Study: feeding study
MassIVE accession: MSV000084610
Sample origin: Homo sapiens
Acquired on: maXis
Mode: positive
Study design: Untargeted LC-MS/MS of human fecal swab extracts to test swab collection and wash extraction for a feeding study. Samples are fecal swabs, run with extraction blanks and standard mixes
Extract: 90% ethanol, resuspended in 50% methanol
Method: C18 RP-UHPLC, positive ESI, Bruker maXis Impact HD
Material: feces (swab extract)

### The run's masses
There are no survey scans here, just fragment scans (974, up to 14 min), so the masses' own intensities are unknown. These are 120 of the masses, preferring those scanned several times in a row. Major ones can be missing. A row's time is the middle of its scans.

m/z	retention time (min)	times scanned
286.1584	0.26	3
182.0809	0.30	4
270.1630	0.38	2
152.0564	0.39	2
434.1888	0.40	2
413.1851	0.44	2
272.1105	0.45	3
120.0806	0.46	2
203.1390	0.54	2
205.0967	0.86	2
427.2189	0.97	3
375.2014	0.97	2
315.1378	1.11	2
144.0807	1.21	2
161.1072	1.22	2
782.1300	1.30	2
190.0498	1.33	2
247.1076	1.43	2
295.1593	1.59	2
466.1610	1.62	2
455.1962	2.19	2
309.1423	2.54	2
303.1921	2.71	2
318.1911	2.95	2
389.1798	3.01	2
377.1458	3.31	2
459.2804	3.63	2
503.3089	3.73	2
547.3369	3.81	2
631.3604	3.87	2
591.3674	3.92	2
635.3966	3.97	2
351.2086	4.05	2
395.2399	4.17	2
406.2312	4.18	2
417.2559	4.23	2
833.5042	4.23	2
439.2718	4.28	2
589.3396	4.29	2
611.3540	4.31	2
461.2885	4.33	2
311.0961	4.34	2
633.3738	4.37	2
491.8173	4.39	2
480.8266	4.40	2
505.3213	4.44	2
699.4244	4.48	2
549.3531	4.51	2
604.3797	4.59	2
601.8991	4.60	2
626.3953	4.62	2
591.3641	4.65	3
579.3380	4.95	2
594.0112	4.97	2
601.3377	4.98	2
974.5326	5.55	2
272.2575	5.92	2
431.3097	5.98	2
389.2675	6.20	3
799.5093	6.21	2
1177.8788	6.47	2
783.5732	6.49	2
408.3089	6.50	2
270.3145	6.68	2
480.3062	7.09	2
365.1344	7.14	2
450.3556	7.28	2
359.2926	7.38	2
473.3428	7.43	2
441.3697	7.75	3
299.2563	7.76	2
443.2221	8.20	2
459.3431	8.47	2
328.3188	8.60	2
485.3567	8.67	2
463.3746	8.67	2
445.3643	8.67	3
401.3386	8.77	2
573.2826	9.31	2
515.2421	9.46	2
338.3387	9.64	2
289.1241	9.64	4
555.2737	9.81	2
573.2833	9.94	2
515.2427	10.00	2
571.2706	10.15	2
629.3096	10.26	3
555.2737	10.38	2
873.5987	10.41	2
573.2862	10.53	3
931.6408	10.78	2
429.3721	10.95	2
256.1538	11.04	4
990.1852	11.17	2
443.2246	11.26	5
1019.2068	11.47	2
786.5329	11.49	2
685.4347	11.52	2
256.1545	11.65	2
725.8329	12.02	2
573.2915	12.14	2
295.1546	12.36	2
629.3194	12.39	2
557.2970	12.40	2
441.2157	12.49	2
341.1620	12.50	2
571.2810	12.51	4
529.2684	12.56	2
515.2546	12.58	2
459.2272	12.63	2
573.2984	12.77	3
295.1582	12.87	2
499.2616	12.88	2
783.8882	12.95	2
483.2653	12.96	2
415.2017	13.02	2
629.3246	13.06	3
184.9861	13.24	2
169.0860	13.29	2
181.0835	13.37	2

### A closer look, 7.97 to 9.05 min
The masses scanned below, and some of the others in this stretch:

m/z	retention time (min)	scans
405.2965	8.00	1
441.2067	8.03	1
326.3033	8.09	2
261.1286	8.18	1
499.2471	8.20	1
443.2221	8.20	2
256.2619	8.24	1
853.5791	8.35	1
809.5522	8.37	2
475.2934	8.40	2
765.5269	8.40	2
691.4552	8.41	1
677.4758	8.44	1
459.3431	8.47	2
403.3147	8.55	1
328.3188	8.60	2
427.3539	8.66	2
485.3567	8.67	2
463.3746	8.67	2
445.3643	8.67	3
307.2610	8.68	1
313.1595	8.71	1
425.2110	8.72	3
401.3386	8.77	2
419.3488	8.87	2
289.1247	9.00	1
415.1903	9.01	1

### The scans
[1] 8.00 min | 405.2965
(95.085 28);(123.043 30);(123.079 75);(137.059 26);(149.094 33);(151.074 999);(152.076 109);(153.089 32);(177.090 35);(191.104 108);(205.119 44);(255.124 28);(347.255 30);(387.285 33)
[M+H]+ of C25H40O4; a weak lead is 11'-Carboxy-gamma-chromanol, Cc1c(O)cc2c(c1C)OC(C)(CCCC(C)CCCC(C)CCC(=O)O)CC2 or something close to it.
Peak assignments:
  123.079 = C8H11O+
  151.074 = C9H11O2+
  191.104 = C12H15O2+
  205.119 = C13H17O2+

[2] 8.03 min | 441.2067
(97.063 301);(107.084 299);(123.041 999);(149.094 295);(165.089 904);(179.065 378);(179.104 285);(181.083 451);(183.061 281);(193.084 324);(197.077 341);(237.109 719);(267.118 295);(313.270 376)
C20H34NaO9+; most likely C20H34O9 as [M+Na]+. No structure assigned. A better scan would help confirm this.
Peak assignments:
  123.041 = C5H8NaO2+
  179.104 = C9H16NaO2+
  181.083 = C8H14NaO3+
  183.061 = C7H12NaO4+
  197.077 = C8H14NaO4+
  267.118 = C12H20NaO5+

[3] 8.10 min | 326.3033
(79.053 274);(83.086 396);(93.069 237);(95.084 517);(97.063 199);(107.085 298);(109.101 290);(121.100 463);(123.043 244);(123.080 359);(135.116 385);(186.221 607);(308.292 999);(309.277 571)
Tentatively the lipid NAE 18:1 (C20H39NO2, [M+H]+).
Peak assignments:
  79.053 = C6H7+
  83.086 = C6H11+
  93.069 = C7H9+
  95.084 = C7H11+
  97.063 = C6H9O+
  107.085 = C8H11+
  109.101 = C8H13+
  121.100 = C9H13+
  123.080 = C8H11O+
  135.116 = C10H15+
  186.221 = C12H28N+
  308.292 = C20H38NO+ (H2O lost)
  309.277 = C20H37O2+ (NH3 lost)

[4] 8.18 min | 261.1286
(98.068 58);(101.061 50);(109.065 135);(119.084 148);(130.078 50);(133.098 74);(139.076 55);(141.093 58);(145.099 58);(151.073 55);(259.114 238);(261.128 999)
Ion formula probably C19H17O+. A better scan would help confirm this.

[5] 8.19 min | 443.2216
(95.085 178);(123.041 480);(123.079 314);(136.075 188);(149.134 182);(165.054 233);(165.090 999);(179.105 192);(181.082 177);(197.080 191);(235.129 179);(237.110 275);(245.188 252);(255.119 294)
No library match. Formula: undetermined. By mass alone: 95.085 C7H11+.

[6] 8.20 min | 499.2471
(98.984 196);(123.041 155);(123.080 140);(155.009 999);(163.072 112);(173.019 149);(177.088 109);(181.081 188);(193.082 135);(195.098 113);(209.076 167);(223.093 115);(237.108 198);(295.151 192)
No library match. Candidate ion formulas, none certain: C23H40NaO10+ 0.09.

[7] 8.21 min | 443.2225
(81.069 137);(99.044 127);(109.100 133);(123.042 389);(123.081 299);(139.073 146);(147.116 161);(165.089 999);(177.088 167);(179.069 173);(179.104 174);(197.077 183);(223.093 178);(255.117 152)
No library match. Candidate ion formulas, none certain: C20H36NaO9+ 0.14. By mass alone: 147.116 C11H15+.

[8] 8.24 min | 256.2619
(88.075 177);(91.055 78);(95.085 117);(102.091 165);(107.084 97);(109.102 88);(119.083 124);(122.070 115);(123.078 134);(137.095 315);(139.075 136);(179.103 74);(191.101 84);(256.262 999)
The ion is C16H34NO+.

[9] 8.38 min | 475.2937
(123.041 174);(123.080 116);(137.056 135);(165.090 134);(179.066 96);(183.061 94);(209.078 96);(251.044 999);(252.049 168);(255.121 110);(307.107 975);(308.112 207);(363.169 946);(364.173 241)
[M+H]+ of C28H43O4P; best candidate, uncertain: bis(2,4-ditert-butylphenyl) hydrogen phosphate, CC(C)(C)c1ccc(OP(=O)(O)Oc2ccc(C(C)(C)C)cc2C(C)(C)C)c(C(C)(C)C)c1.
Ranked candidates for C28H43O4P [M+H]+:
  bis(2,4-ditert-butylphenyl) hydrogen phosphate, CC(C)(C)c1ccc(OP(=O)(O)Oc2ccc(C(C)(C)C)cc2C(C)(C)C)c(C(C)(C)C)c1 0.67
  other 0.33
Peak assignments:
  123.080 = C8H11O+
  251.044 = C12H12O4P+
  307.107 = C16H20O4P+
  363.169 = C20H28O4P+

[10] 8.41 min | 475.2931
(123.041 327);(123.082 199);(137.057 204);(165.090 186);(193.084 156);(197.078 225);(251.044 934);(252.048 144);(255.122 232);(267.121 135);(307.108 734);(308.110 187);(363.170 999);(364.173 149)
C28H44O4P+; most likely C28H43O4P as [M+H]+. No structure assigned. A better scan would help confirm this.
Ranked candidates for C28H43O4P [M+H]+:
  bis(2,4-ditert-butylphenyl) hydrogen phosphate, CC(C)(C)c1ccc(OP(=O)(O)Oc2ccc(C(C)(C)C)cc2C(C)(C)C)c(C(C)(C)C)c1 0.36
  bis(2,6-ditert-butylphenyl) hydrogen phosphate, CC(C)(C)c1cccc(C(C)(C)C)c1OP(=O)(O)Oc1c(C(C)(C)C)cccc1C(C)(C)C 0.05
  bis(4-tert-butylphenyl) 2-ethylhexyl phosphate, CCCCC(CC)COP(=O)(Oc1ccc(C(C)(C)C)cc1)Oc1ccc(C(C)(C)C)cc1 0.03
  CC(C)(C)CC(C)(C)c1ccc(OP(=O)(O)Oc2ccc(C(C)(C)CC(C)(C)C)cc2)cc1 0.03
  other 0.53
Peak assignments:
  251.044 = C12H12O4P+
  307.108 = C16H20O4P+
  363.170 = C20H28O4P+

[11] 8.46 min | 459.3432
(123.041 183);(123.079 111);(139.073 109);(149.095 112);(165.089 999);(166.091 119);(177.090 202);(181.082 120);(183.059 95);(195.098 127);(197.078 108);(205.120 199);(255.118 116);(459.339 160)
Ion formula probably C29H47O4+. A better scan would help confirm this.
Peak assignments:
  123.079 = C8H11O+
  149.095 = C10H13O+
  165.089 = C10H13O2+
  177.090 = C11H13O2+
  197.078 = C10H13O4+
  205.120 = C13H17O2+

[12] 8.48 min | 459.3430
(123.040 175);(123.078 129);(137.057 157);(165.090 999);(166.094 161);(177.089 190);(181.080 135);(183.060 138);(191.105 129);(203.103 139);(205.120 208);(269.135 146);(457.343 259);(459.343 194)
Ion formula probably C29H47O4+. A better scan would help confirm this.

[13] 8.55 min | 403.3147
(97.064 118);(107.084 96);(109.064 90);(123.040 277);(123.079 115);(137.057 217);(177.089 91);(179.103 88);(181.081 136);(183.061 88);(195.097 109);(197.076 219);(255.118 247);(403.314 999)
Ion formula probably C26H43O3+. A better scan would help confirm this.

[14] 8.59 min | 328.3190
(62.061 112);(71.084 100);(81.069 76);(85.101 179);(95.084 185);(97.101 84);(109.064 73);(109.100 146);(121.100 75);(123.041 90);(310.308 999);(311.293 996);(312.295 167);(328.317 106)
[M+H]+ of C20H41NO2; probably NAE 18:0, CCCCCCCCCCCCCCCCCC(=O)NCCO or a near isomer.
Peak assignments:
  62.061 = C2H8NO+
  71.084 = C5H11+
  81.069 = C6H9+
  85.101 = C6H13+
  95.084 = C7H11+
  97.101 = C7H13+
  109.064 = C7H9O+
  109.100 = C8H13+
  121.100 = C9H13+
  310.308 = C20H40NO+ (H2O lost)
  311.293 = C20H39O2+ (NH3 lost)
  328.317 = C20H42NO2+ precursor

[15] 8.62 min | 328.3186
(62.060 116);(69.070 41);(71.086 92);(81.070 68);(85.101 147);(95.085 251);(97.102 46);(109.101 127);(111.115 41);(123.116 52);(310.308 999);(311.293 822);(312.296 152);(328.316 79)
[M+H]+ of C20H41NO2; a weak lead is NAE 18:0, CCCCCCCCCCCCCCCCCC(=O)NCCO or something close to it. Class: Organonitrogen compounds.
Peak assignments:
  62.060 = C2H8NO+
  69.070 = C5H9+
  71.086 = C5H11+
  81.070 = C6H9+
  85.101 = C6H13+
  95.085 = C7H11+
  97.102 = C7H13+
  109.101 = C8H13+
  111.115 = C8H15+
  123.116 = C9H15+
  310.308 = C20H40NO+ (H2O lost)
  311.293 = C20H39O2+ (NH3 lost)
  328.316 = C20H42NO2+ precursor

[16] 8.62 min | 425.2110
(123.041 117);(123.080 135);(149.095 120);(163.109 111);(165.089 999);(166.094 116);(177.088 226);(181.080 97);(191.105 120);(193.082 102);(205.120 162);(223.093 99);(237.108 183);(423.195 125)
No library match. Candidate ion formulas, none certain: C17H33N2O10+ 0.25.

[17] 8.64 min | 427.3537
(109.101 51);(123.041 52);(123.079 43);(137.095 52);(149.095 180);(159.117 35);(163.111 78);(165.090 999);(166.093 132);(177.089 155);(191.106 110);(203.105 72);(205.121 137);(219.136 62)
The ion is C29H47O2+.
Ranked candidates for C29H46O2 [M+H]+:
  CC(C)=CCCC(C)=CCCC(C)CCCC1(C)CCc2c(C)c(O)c(C)c(C)c2O1 0.42
  other 0.58
Peak assignments:
  109.101 = C8H13+
  123.079 = C8H11O+
  137.095 = C9H13O+
  149.095 = C10H13O+
  163.111 = C11H15O+
  165.090 = C10H13O2+
  177.089 = C11H13O2+
  191.106 = C12H15O2+
  203.105 = C13H15O2+
  205.121 = C13H17O2+
  219.136 = C14H19O2+

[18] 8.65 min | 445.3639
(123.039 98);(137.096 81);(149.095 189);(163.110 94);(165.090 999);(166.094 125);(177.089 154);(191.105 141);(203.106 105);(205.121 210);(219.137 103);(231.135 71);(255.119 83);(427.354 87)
The ion is C29H49O3+. Class: Prenol lipids.
Peak assignments:
  137.096 = C9H13O+
  149.095 = C10H13O+
  163.110 = C11H15O+
  165.090 = C10H13O2+
  177.089 = C11H13O2+
  191.105 = C12H15O2+
  203.106 = C13H15O2+
  205.121 = C13H17O2+
  219.137 = C14H19O2+
  231.135 = C15H19O2+
  427.354 = C29H47O2+ (H2O lost)

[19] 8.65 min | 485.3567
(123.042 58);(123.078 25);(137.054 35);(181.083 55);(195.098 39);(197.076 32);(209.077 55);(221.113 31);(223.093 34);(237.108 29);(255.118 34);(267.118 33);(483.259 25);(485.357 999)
Ion formula probably C31H49O4+. A better scan would help confirm this.

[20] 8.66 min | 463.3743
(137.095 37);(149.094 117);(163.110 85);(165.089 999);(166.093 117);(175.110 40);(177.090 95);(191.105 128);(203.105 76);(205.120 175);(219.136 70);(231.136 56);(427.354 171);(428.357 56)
C29H51O4+; most likely C29H50O4 as [M+H]+. No structure assigned.
Ranked candidates for C29H50O4 [M+H]+:
  Cc1c(C)c2c(c(C)c1O)CCC(C)(CCCC(C)CCCC(C)(O)CCCC(C)(C)O)O2 0.22
  Cc1c(C)c2c(c(C)c1O)CCC(C)(CCCC(C)CC(O)CC(C)CCCC(C)(C)O)O2 0.05
  CC1=C(C)C(=O)C(CCC(C)(O)CCCC(C)CCCC(C)CCCC(C)CO)=C(C)C1=O 0.04
  other 0.69
Peak assignments:
  149.094 = C10H13O+
  163.110 = C11H15O+
  165.089 = C10H13O2+
  175.110 = C12H15O+
  177.090 = C11H13O2+
  191.105 = C12H15O2+
  203.105 = C13H15O2+
  205.120 = C13H17O2+
  219.136 = C14H19O2+
  231.136 = C15H19O2+
  427.354 = C29H47O2+ (2 H2O lost)

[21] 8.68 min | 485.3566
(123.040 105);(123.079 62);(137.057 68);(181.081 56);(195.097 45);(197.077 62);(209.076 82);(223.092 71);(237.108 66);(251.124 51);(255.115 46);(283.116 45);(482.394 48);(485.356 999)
Elutes with scan 20, and the two masses fit one molecule, C29H50O4, as [M+H]+ there and [M+Na]+ here. Without that clue: Ion formula probably C31H49O4+. A better scan would help confirm this.

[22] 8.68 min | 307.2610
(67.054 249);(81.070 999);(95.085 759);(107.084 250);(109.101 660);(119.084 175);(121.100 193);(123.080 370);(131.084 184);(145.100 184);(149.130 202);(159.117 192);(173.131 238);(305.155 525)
C20H35O2+; most likely C20H34O2 as [M+H]+. No structure assigned.
Peak assignments:
  67.054 = C5H7+
  81.070 = C6H9+
  95.085 = C7H11+
  107.084 = C8H11+
  109.101 = C8H13+
  119.084 = C9H11+
  121.100 = C9H13+
  123.080 = C8H11O+
  131.084 = C10H11+
  145.100 = C11H13+
  149.130 = C11H17+
  159.117 = C12H15+

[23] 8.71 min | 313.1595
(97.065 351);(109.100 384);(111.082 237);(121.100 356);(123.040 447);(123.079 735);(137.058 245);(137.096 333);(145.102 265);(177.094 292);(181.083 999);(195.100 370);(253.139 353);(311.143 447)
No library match. Formula: undetermined. Neutral losses: C2H4O2 to 253.139.

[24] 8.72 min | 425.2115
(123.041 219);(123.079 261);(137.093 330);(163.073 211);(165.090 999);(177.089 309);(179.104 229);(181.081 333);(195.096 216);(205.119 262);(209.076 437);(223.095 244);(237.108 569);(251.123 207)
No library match. Candidate ion formulas, none certain: C20H34NaO8+ 0.10.

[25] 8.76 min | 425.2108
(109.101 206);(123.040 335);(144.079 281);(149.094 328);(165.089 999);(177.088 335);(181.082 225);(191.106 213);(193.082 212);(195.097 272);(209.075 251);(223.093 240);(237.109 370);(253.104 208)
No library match. Formula: undetermined. By mass alone: 109.101 C8H13+.

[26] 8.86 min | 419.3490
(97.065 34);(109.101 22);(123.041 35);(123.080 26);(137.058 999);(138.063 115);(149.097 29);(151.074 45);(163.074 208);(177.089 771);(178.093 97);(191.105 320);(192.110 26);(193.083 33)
[M+H]+ of C27H46O3; a weak lead is Cc1cc(O)cc2c1OC(C)(CCCC(C)CCCC(C)CCCC(C)CO)CC2 or something close to it. Class: Prenol lipids.
Ranked candidates for C27H46O3 [M+H]+:
  Cc1cc(O)cc2c1OC(C)(CCCC(C)CCCC(C)CCCC(C)CO)CC2 0.44
  other 0.56
Peak assignments:
  137.058 = C8H9O2+
  151.074 = C9H11O2+
  163.074 = C10H11O2+
  177.089 = C11H13O2+
  191.105 = C12H15O2+

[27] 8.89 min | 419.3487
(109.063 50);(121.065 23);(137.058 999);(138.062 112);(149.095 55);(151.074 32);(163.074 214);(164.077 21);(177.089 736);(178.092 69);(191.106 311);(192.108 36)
[M+H]+ of C27H46O3; a weak lead is Cc1cc(O)cc2c1OC(C)(CCCC(C)CCCC(C)CCCC(C)CO)CC2 or something close to it.
Ranked candidates for C27H46O3 [M+H]+:
  Cc1cc(O)cc2c1OC(C)(CCCC(C)CCCC(C)CCCC(C)CO)CC2 0.44
  other 0.56
Peak assignments:
  109.063 = C7H9O+
  137.058 = C8H9O2+
  149.095 = C10H13O+
  163.074 = C10H11O2+
  177.089 = C11H13O2+
  191.106 = C12H15O2+

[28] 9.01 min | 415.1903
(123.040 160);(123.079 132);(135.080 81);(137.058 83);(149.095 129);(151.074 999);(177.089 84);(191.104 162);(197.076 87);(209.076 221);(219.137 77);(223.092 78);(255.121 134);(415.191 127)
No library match. Candidate ion formulas, none certain: C15H31N2O11+ 0.15.

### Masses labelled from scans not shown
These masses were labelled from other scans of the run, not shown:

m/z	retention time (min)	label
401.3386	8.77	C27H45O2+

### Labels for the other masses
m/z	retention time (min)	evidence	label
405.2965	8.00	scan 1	tentatively 11'-Carboxy-gamma-chromanol or an isomer, C25H40O4 [M+H]+
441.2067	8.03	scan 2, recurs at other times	probably C20H34O9 [M+Na]+ (perhaps background, or a peak's tail)
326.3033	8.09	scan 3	tentatively NAE 18:1, C20H39NO2 [M+H]+
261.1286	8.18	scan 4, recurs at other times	tentatively C19H17O+ (perhaps background, or a peak's tail)
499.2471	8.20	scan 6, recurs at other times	unknown (perhaps background, or a peak's tail)
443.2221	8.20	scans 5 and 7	unknown
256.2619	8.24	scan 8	probably C16H34NO+
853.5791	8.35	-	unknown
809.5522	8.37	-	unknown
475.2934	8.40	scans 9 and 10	tentatively bis(2,4-ditert-butylphenyl) hydrogen phosphate, C28H43O4P [M+H]+, usually a lab contaminant
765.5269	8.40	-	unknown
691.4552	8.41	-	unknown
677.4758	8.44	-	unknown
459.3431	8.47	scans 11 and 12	tentatively C29H47O4+
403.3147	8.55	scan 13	tentatively C26H43O3+
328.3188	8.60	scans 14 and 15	likely NAE 18:0 or an isomer, C20H41NO2 [M+H]+
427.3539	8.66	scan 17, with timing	probably [M+H-2H2O]+ of the molecule that gives 463.3746 (C29H50O4)
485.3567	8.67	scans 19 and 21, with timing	tentatively C31H49O4+, though it may just be [M+Na]+ of the molecule that gives 463.3746 (C29H50O4)
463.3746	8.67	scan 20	probably C29H50O4 [M+H]+
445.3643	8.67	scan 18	C29H49O3+
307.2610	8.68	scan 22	probably C20H34O2 [M+H]+
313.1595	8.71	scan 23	unknown
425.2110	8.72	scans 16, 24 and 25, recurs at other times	unknown (perhaps background, or a peak's tail)
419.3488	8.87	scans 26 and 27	tentatively Cc1cc(O)cc2c1OC(C)(CCCC(C)CCCC(C)CCCC(C)CO)CC2 or an isomer, C27H46O3 [M+H]+
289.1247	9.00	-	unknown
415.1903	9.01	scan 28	unknown

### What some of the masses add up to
- At 8.67 min, 2 masses probably come from one molecule, C29H50O4: 463.3746 [M+H]+ and 427.3539 [M+H-2H2O]+.